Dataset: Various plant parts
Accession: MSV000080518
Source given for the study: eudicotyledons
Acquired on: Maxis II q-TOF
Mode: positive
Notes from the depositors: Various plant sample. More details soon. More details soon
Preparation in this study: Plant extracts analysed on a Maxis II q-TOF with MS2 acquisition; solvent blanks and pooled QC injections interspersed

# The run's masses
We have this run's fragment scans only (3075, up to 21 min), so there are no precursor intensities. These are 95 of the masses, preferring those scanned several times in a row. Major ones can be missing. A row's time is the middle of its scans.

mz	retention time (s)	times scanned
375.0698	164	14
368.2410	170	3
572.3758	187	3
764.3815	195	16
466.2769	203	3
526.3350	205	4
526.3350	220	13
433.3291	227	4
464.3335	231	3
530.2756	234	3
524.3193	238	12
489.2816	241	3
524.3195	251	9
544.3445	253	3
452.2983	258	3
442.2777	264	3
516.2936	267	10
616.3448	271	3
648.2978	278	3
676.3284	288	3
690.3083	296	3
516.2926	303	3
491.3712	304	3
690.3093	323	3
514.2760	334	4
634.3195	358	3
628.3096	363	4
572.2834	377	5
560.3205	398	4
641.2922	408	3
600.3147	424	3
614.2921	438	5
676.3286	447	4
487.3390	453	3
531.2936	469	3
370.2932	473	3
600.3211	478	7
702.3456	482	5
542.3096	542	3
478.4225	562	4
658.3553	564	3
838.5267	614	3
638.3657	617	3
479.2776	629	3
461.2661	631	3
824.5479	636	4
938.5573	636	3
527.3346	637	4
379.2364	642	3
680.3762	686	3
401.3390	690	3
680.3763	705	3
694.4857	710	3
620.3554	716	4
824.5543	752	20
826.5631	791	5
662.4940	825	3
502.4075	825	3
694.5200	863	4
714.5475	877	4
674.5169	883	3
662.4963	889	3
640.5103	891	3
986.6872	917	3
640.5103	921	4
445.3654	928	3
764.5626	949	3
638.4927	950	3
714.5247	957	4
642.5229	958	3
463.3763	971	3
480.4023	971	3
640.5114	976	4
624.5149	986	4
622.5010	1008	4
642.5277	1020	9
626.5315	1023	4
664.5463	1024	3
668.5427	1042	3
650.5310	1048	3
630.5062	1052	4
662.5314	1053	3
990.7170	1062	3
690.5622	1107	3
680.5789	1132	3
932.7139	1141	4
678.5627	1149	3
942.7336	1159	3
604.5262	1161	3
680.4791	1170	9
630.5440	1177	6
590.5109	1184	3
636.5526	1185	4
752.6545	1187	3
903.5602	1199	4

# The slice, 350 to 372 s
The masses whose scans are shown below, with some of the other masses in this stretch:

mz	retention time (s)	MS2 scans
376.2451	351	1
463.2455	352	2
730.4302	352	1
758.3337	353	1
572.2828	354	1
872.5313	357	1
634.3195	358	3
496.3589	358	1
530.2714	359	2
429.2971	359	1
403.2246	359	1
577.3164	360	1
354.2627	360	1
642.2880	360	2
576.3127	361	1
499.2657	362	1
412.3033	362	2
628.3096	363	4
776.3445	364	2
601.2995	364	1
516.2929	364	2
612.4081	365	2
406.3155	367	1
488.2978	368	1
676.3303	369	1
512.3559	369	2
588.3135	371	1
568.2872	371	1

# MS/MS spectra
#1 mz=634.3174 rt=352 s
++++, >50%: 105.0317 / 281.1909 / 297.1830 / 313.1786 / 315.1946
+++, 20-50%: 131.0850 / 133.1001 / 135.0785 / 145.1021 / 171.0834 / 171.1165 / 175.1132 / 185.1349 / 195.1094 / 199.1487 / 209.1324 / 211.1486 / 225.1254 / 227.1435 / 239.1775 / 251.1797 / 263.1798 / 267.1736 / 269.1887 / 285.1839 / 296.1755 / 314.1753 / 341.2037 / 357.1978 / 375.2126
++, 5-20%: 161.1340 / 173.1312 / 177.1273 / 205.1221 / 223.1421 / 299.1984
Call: Tentative composition C33H48NO11+. Another ion of the same compound would help confirm this.
Annotated peaks:
- m/z 131.0850 C10H11+
- m/z 171.1165 C13H15+
- m/z 173.1312 C13H17+
- m/z 177.1273 C12H17O+
- m/z 199.1487 C15H19+
- m/z 205.1221 C13H17O2+
- m/z 209.1324 C16H17+
- m/z 211.1486 C16H19+
- m/z 225.1254 C16H17O+
- m/z 227.1435 C16H19O+
- m/z 239.1775 C18H23+
- m/z 251.1797 C19H23+
- m/z 263.1798 C20H23+
- m/z 267.1736 C19H23O+
- m/z 269.1887 C19H25O+
- m/z 281.1909 C20H25O+
- m/z 285.1839 C19H25O2+
- m/z 296.1755 C20H24O2+•
- m/z 297.1830 C20H25O2+
- m/z 299.1984 C20H27O2+
- m/z 313.1786 C20H25O3+
- m/z 314.1753 C19H24NO3+
- m/z 315.1946 C20H27O3+

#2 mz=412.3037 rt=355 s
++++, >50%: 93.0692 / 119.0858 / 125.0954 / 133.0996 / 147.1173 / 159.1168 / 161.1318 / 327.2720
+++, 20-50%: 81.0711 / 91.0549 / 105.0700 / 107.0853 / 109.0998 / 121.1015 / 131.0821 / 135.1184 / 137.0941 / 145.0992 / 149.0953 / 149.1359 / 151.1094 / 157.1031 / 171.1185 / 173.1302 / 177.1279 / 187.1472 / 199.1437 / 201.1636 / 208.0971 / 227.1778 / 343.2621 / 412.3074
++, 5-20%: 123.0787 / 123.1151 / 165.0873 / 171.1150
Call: Composition C23H42NO5+; not identified further.
Annotated peaks:
- m/z 91.0549 C7H7+
- m/z 93.0692 C7H9+
- m/z 105.0700 C8H9+
- m/z 107.0853 C8H11+
- m/z 119.0858 C9H11+
- m/z 125.0954 C8H13O+
- m/z 149.0953 C10H13O+
- m/z 177.1279 C12H17O+
- m/z 187.1472 C14H19+
- m/z 201.1636 C15H21+
- m/z 208.0971 C11H14NO3+
- m/z 412.3074 precursor

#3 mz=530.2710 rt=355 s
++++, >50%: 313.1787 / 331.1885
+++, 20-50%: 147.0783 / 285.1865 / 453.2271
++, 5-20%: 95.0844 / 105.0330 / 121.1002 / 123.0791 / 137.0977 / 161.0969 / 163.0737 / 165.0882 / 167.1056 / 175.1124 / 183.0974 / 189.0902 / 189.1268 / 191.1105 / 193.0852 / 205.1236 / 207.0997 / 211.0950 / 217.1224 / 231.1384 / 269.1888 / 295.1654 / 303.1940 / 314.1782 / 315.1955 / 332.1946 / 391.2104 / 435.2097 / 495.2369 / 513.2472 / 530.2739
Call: C29H40NO8+; most likely C29H36O8 as [M+NH4]+. No structure assigned.
Annotated peaks:
- m/z 95.0844 C7H11+
- m/z 105.0330 C7H5O+
- m/z 123.0791 C8H11O+
- m/z 167.1056 C10H15O2+
- m/z 175.1124 C12H15O+
- m/z 189.0902 C12H13O2+
- m/z 189.1268 C13H17O+
- m/z 193.0852 C11H13O3+
- m/z 207.0997 C12H15O3+
- m/z 211.0950 C11H15O4+
- m/z 217.1224 C14H17O2+
- m/z 231.1384 C15H19O2+
- m/z 269.1888 C19H25O+
- m/z 303.1940 C19H27O3+
- m/z 313.1787 C20H25O3+
- m/z 314.1782 C12H28NO8+
- m/z 315.1955 C20H27O3+
- m/z 331.1885 C20H27O4+
- m/z 391.2104 C22H31O6+
- m/z 453.2271 C27H33O6+ loss of C2H7NO2
- m/z 495.2369 C29H35O7+ loss of H2O + NH3
- m/z 513.2472 C29H37O8+ loss of NH3
- m/z 530.2739 precursor

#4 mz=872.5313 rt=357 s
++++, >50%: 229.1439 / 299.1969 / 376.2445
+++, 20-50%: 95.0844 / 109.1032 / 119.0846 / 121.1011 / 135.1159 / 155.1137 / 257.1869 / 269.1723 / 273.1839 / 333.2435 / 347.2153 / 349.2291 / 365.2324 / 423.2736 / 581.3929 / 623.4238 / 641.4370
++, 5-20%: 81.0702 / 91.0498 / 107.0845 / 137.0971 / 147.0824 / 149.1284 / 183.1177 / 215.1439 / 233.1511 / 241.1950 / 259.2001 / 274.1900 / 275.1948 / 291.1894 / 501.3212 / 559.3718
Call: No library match. No formula scored well. By mass alone: 119.0846 C9H11+, 107.0845 C8H11+, 95.0844 C7H11+, 81.0702 C6H9+.

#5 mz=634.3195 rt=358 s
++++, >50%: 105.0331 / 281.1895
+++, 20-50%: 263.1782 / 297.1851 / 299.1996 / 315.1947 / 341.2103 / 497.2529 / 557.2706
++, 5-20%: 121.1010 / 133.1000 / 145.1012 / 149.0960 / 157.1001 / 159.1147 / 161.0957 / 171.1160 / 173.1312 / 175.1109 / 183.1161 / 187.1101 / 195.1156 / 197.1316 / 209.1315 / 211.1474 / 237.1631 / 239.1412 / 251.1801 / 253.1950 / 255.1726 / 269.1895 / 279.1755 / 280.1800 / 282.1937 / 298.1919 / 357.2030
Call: C33H48NO11+; most likely C33H44O11 as [M+NH4]+. No structure assigned.
Annotated peaks:
- m/z 105.0331 C7H5O+
- m/z 149.0960 C10H13O+
- m/z 157.1001 C12H13+
- m/z 161.0957 C11H13O+
- m/z 171.1160 C13H15+
- m/z 173.1312 C13H17+
- m/z 175.1109 C12H15O+
- m/z 183.1161 C14H15+
- m/z 187.1101 C13H15O+
- m/z 195.1156 C15H15+
- m/z 197.1316 C15H17+
- m/z 209.1315 C16H17+
- m/z 211.1474 C16H19+
- m/z 237.1631 C18H21+
- m/z 239.1412 C17H19O+
- m/z 251.1801 C19H23+
- m/z 253.1950 C19H25+
- m/z 255.1726 C18H23O+
- m/z 263.1782 C20H23+
- m/z 269.1895 C19H25O+
- m/z 280.1800 C20H24O+•
- m/z 281.1895 C20H25O+
- m/z 297.1851 C20H25O2+
- m/z 298.1919 C20H26O2+•
- m/z 299.1996 C20H27O2+
- m/z 315.1947 C20H27O3+
- m/z 341.2103 C22H29O3+
- m/z 357.2030 C22H29O4+
- m/z 497.2529 C29H37O7+
- m/z 557.2706 C31H41O9+ loss of C2H7NO2

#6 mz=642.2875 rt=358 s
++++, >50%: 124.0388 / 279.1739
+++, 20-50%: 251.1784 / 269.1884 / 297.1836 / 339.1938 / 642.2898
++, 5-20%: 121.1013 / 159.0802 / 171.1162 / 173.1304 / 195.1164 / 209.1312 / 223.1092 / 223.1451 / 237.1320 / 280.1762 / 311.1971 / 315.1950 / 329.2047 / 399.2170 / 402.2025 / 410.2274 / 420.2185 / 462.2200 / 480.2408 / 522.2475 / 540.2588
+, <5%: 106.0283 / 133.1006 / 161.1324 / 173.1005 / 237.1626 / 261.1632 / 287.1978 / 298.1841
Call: Tentatively C=C1C(OC(C)=O)CC(OC(=O)c2cccnc2)C(C)(C)C=CC(C)C(=O)C2(OC(C)=O)CC(C)C(OC(C)=O)C2C1OC(C)=O or a related isomer (C34H43NO11, [M+H]+). Likely class: Prenol lipids.
Annotated peaks:
- m/z 106.0283 C6H4NO+
- m/z 124.0388 C6H6NO2+
- m/z 159.0802 C11H11O+
- m/z 171.1162 C13H15+
- m/z 195.1164 C15H15+
- m/z 209.1312 C16H17+
- m/z 237.1320 C10H21O6+
- m/z 237.1626 C18H21+
- m/z 251.1784 C19H23+
- m/z 261.1632 C20H21+
- m/z 269.1884 C19H25O+
- m/z 279.1739 C20H23O+
- m/z 297.1836 C20H25O2+
- m/z 315.1950 C20H27O3+
- m/z 339.1938 C22H27O3+
- m/z 399.2170 C24H31O5+
- m/z 522.2475 C30H36NO7+
- m/z 540.2588 C30H38NO8+
- m/z 642.2898 precursor
Ranked candidates for C34H43NO11 [M+H]+:
- C=C1C(OC(C)=O)CC(OC(=O)c2cccnc2)C(C)(C)C=CC(C)C(=O)C2(OC(C)=O)CC(C)C(OC(C)=O)C2C1OC(C)=O (0.27)
- C=C1CC(OC(C)=O)C(OC(=O)c2cccnc2)C(C)(C)C=CC(C)C(=O)C2(OC(C)=O)CC(C)C(OC(C)=O)C2C1OC(C)=O (0.07)
- not listed (0.66)

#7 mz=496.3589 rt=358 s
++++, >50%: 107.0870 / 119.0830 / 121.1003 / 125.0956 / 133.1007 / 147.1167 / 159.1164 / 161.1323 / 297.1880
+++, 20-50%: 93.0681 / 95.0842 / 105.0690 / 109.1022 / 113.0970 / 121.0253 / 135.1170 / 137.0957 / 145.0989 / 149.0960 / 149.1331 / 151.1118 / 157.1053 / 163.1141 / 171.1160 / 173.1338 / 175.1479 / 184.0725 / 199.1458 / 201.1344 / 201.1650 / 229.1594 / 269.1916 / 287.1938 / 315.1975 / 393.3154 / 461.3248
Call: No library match. No formula scored well. Precursor loses H2O + NH3 to 461.3248. By mass alone: 171.1160 C13H15+, 151.1118 C10H15O+, 149.1331 C11H17+, 149.0960 C10H13O+, 105.0690 C8H9+.

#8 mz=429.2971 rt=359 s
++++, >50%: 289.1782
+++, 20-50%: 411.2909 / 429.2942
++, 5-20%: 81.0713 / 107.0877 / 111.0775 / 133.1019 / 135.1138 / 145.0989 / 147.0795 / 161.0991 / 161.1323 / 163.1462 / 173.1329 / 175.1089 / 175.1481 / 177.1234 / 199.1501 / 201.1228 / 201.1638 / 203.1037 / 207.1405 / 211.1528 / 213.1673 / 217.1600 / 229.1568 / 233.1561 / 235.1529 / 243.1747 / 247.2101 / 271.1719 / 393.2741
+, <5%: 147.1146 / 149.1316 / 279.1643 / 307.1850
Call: Composition C27H41O4+; not identified further. A better scan would help confirm this.
Annotated peaks:
- m/z 147.0795 C10H11O+
- m/z 149.1316 C11H17+
- m/z 173.1329 C13H17+
- m/z 175.1481 C13H19+
- m/z 201.1638 C15H21+
- m/z 229.1568 C16H21O+
- m/z 243.1747 C17H23O+
- m/z 289.1782 C18H25O3+
- m/z 429.2942 precursor

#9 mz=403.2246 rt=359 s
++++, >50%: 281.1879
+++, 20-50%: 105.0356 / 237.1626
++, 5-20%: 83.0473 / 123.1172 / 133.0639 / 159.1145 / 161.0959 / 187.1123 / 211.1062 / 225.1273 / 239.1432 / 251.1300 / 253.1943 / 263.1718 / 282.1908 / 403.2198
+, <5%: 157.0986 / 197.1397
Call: Tentative composition C27H31O3+.
Annotated peaks:
- m/z 123.1172 C9H15+
- m/z 133.0639 C9H9O+
- m/z 161.0959 C11H13O+
- m/z 187.1123 C13H15O+
- m/z 225.1273 C16H17O+
- m/z 237.1626 C18H21+
- m/z 239.1432 C17H19O+
- m/z 253.1943 C19H25+
- m/z 281.1879 C20H25O+

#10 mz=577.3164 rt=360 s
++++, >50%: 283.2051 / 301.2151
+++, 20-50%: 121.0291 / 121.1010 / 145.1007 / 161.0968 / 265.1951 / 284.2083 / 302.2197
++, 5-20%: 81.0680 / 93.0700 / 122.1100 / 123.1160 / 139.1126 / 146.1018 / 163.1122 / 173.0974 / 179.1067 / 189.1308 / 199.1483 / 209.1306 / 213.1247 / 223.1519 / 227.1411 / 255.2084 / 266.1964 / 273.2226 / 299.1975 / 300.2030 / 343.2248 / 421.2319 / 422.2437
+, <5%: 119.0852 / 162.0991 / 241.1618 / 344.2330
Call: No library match. No formula scored well. By mass alone: 163.1122 C11H15O+, 123.1160 C9H15+, 93.0700 C7H9+.

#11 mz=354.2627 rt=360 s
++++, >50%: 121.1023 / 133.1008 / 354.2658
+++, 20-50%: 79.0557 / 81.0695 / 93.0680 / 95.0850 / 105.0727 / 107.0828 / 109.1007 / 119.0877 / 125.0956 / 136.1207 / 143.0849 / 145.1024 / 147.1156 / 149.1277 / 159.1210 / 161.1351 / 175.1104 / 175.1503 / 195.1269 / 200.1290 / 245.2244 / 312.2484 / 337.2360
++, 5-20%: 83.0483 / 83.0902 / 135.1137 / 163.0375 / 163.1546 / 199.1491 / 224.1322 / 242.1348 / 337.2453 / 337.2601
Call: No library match. No formula scored well. By mass alone: 163.1546 C6H19N4O+, 149.1277 C6H17N2O2+, 143.0849 C11H11+, 109.1007 C8H13+, 95.0850 C7H11+, 81.0695 C6H9+.

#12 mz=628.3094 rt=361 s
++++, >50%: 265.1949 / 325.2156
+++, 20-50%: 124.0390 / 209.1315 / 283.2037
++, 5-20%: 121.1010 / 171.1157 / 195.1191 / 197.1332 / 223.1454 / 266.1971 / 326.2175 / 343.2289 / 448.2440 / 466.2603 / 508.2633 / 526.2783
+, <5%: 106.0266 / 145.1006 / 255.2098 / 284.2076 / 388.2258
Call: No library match. No formula scored well. By mass alone: 171.1157 C13H15+.

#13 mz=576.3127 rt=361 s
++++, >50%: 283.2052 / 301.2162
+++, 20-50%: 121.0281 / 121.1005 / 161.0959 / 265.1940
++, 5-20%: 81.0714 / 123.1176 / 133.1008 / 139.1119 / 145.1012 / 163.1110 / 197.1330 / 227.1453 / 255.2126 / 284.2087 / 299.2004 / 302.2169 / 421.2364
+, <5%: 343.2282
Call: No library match. No formula scored well. By mass alone: 139.1119 C9H15O+.

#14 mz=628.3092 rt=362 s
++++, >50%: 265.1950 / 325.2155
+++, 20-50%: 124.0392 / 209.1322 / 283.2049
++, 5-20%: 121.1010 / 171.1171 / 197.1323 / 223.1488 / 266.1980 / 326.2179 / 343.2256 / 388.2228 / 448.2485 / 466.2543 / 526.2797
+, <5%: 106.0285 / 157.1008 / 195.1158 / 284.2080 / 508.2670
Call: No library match. Candidate ion formulas, none certain: C34H46NO10+, score 0.09. By mass alone: 171.1171 C13H15+, 124.0392 C6H6NO2+.

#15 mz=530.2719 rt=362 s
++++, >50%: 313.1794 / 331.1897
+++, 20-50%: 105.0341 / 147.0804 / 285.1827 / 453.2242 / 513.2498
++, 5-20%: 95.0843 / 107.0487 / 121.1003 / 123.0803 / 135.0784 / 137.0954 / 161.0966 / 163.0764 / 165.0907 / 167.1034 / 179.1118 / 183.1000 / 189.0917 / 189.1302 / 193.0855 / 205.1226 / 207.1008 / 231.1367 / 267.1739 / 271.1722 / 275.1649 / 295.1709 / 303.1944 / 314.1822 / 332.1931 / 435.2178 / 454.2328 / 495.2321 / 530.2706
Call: C29H40NO8+; most likely C29H36O8 as [M+NH4]+. No structure assigned.
Annotated peaks:
- m/z 95.0843 C7H11+
- m/z 105.0341 C7H5O+
- m/z 107.0487 C7H7O+
- m/z 123.0803 C8H11O+
- m/z 137.0954 C9H13O+
- m/z 147.0804 C10H11O+
- m/z 161.0966 C11H13O+
- m/z 165.0907 C10H13O2+
- m/z 183.1000 C10H15O3+
- m/z 193.0855 C11H13O3+
- m/z 205.1226 C13H17O2+
- m/z 207.1008 C12H15O3+
- m/z 231.1367 C15H19O2+
- m/z 267.1739 C19H23O+
- m/z 275.1649 C17H23O3+
- m/z 285.1827 C19H25O2+
- m/z 303.1944 C19H27O3+
- m/z 313.1794 C20H25O3+
- m/z 331.1897 C20H27O4+
- m/z 435.2178 C27H31O5+
- m/z 453.2242 C27H33O6+ loss of C2H7NO2
- m/z 513.2498 C29H37O8+ loss of NH3
- m/z 530.2706 precursor

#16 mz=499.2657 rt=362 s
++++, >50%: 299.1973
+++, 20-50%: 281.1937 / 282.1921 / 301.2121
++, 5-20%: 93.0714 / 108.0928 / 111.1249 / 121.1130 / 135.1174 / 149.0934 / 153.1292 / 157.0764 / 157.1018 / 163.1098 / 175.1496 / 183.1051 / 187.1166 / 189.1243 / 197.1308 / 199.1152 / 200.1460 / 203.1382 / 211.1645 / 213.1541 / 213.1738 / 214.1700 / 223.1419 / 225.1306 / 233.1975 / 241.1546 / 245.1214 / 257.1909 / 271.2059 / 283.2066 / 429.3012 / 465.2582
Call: Composition C29H39O7+; not identified further. Another ion of the same compound would help confirm this. Some main peaks are unassigned, so the spectrum may be mixed.

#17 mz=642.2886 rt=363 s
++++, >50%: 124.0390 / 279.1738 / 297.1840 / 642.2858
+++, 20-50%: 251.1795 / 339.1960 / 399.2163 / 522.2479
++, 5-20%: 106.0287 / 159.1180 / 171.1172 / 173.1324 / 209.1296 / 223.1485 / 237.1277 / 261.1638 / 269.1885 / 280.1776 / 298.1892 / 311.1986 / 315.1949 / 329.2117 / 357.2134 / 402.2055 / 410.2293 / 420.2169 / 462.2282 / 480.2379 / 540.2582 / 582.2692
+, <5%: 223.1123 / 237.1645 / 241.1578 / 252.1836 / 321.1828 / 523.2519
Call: Tentatively C=C1C(OC(C)=O)CC(OC(=O)c2cccnc2)C(C)(C)C=CC(C)C(=O)C2(OC(C)=O)CC(C)C(OC(C)=O)C2C1OC(C)=O or a related isomer (C34H43NO11, [M+H]+). Likely class: Prenol lipids.
Annotated peaks:
- m/z 106.0287 C6H4NO+
- m/z 124.0390 C6H6NO2+
- m/z 171.1172 C13H15+
- m/z 173.1324 C13H17+
- m/z 223.1123 C16H15O+
- m/z 223.1485 C17H19+
- m/z 237.1277 C17H17O+
- m/z 237.1645 C18H21+
- m/z 241.1578 C17H21O+
- m/z 251.1795 C19H23+
- m/z 261.1638 C20H21+
- m/z 269.1885 C19H25O+
- m/z 279.1738 C20H23O+
- m/z 297.1840 C20H25O2+
- m/z 311.1986 C21H27O2+
- m/z 315.1949 C20H27O3+
- m/z 321.1828 C22H25O2+
- m/z 329.2117 C21H29O3+
- m/z 339.1960 C22H27O3+
- m/z 399.2163 C24H31O5+
- m/z 402.2055 C26H28NO3+
- m/z 420.2169 C26H30NO4+
- m/z 462.2282 C28H32NO5+
- m/z 480.2379 C28H34NO6+
- m/z 522.2479 C30H36NO7+
- m/z 540.2582 C30H38NO8+
- m/z 582.2692 C32H40NO9+ loss of C2H4O2
- m/z 642.2858 precursor
Ranked candidates for C34H43NO11 [M+H]+:
- C=C1C(OC(C)=O)CC(OC(=O)c2cccnc2)C(C)(C)C=CC(C)C(=O)C2(OC(C)=O)CC(C)C(OC(C)=O)C2C1OC(C)=O (0.27)
- C=C1CC(OC(C)=O)C(OC(=O)c2cccnc2)C(C)(C)C=CC(C)C(=O)C2(OC(C)=O)CC(C)C(OC(C)=O)C2C1OC(C)=O (0.07)
- not listed (0.66)

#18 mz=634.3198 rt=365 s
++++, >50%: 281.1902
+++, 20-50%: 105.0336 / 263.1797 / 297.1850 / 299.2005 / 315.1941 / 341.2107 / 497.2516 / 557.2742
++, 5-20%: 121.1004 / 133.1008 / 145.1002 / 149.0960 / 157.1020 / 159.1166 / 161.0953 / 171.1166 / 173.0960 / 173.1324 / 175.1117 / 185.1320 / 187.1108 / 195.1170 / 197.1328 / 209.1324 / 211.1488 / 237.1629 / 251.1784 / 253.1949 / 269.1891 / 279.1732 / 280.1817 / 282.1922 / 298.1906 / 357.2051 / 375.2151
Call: C33H48NO11+; most likely C33H44O11 as [M+NH4]+. No structure assigned.
Annotated peaks:
- m/z 105.0336 C7H5O+
- m/z 149.0960 C10H13O+
- m/z 161.0953 C11H13O+
- m/z 171.1166 C13H15+
- m/z 173.0960 C12H13O+
- m/z 173.1324 C13H17+
- m/z 175.1117 C12H15O+
- m/z 185.1320 C14H17+
- m/z 187.1108 C13H15O+
- m/z 195.1170 C15H15+
- m/z 197.1328 C15H17+
- m/z 209.1324 C16H17+
- m/z 211.1488 C16H19+
- m/z 237.1629 C18H21+
- m/z 251.1784 C19H23+
- m/z 253.1949 C19H25+
- m/z 263.1797 C20H23+
- m/z 269.1891 C19H25O+
- m/z 279.1732 C20H23O+
- m/z 280.1817 C20H24O+•
- m/z 281.1902 C20H25O+
- m/z 297.1850 C20H25O2+
- m/z 299.2005 C20H27O2+
- m/z 315.1941 C20H27O3+
- m/z 341.2107 C22H29O3+
- m/z 357.2051 C22H29O4+
- m/z 375.2151 C22H31O5+
- m/z 497.2516 C29H37O7+
- m/z 557.2742 C31H41O9+ loss of C2H7NO2

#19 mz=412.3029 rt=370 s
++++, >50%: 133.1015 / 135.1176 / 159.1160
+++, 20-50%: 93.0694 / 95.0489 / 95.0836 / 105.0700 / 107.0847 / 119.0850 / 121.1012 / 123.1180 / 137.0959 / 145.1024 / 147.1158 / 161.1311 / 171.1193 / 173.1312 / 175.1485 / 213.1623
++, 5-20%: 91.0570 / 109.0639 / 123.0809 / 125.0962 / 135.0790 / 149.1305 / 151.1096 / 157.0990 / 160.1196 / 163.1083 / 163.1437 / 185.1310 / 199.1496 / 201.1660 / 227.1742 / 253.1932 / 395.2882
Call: C23H42NO5+; most likely C23H38O5 as [M+NH4]+. No structure assigned.
Annotated peaks:
- m/z 93.0694 C7H9+
- m/z 95.0489 C6H7O+
- m/z 105.0700 C8H9+
- m/z 107.0847 C8H11+
- m/z 109.0639 C7H9O+
- m/z 119.0850 C9H11+
- m/z 123.0809 C8H11O+
- m/z 125.0962 C8H13O+
- m/z 137.0959 C9H13O+
- m/z 173.1312 C13H17+
- m/z 175.1485 C13H19+
- m/z 185.1310 C14H17+
- m/z 213.1623 C16H21+

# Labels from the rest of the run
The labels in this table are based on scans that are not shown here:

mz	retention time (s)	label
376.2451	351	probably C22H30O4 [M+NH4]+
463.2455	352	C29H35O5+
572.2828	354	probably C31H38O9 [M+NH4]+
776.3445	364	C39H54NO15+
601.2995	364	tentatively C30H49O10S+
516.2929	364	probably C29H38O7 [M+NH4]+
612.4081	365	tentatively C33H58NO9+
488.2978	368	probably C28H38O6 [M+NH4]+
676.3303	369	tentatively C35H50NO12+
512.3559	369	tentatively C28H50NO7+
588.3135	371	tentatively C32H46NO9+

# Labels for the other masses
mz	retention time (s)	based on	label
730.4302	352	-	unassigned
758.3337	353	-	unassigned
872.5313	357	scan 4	unassigned
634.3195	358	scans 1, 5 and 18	probably C33H44O11 [M+NH4]+
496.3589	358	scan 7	unassigned
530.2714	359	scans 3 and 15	probably C29H36O8 [M+NH4]+
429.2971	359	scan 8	probably C27H41O4+
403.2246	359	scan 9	tentatively C27H31O3+
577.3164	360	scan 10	unassigned
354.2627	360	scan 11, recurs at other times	unassigned (perhaps background, or a peak's tail)
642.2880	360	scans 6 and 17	tentatively C=C1C(OC(C)=O)CC(OC(=O)c2cccnc2)C(C)(C)C=CC(C)C(=O)C2(OC(C)=O)CC(C)C(OC(C)=O)C2C1OC(C)=O or an isomer, C34H43NO11 [M+H]+
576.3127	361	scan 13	unassigned
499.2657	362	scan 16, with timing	probably [M+H]+ of the molecule that gives 516.2929 (C29H38O7)
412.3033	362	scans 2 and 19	probably C23H38O5 [M+NH4]+
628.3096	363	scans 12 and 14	unassigned
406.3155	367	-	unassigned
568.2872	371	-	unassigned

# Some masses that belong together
- At 364 s, 2 masses probably come from one molecule, C29H38O7: 516.2929 [M+NH4]+ and 499.2657 [M+H]+.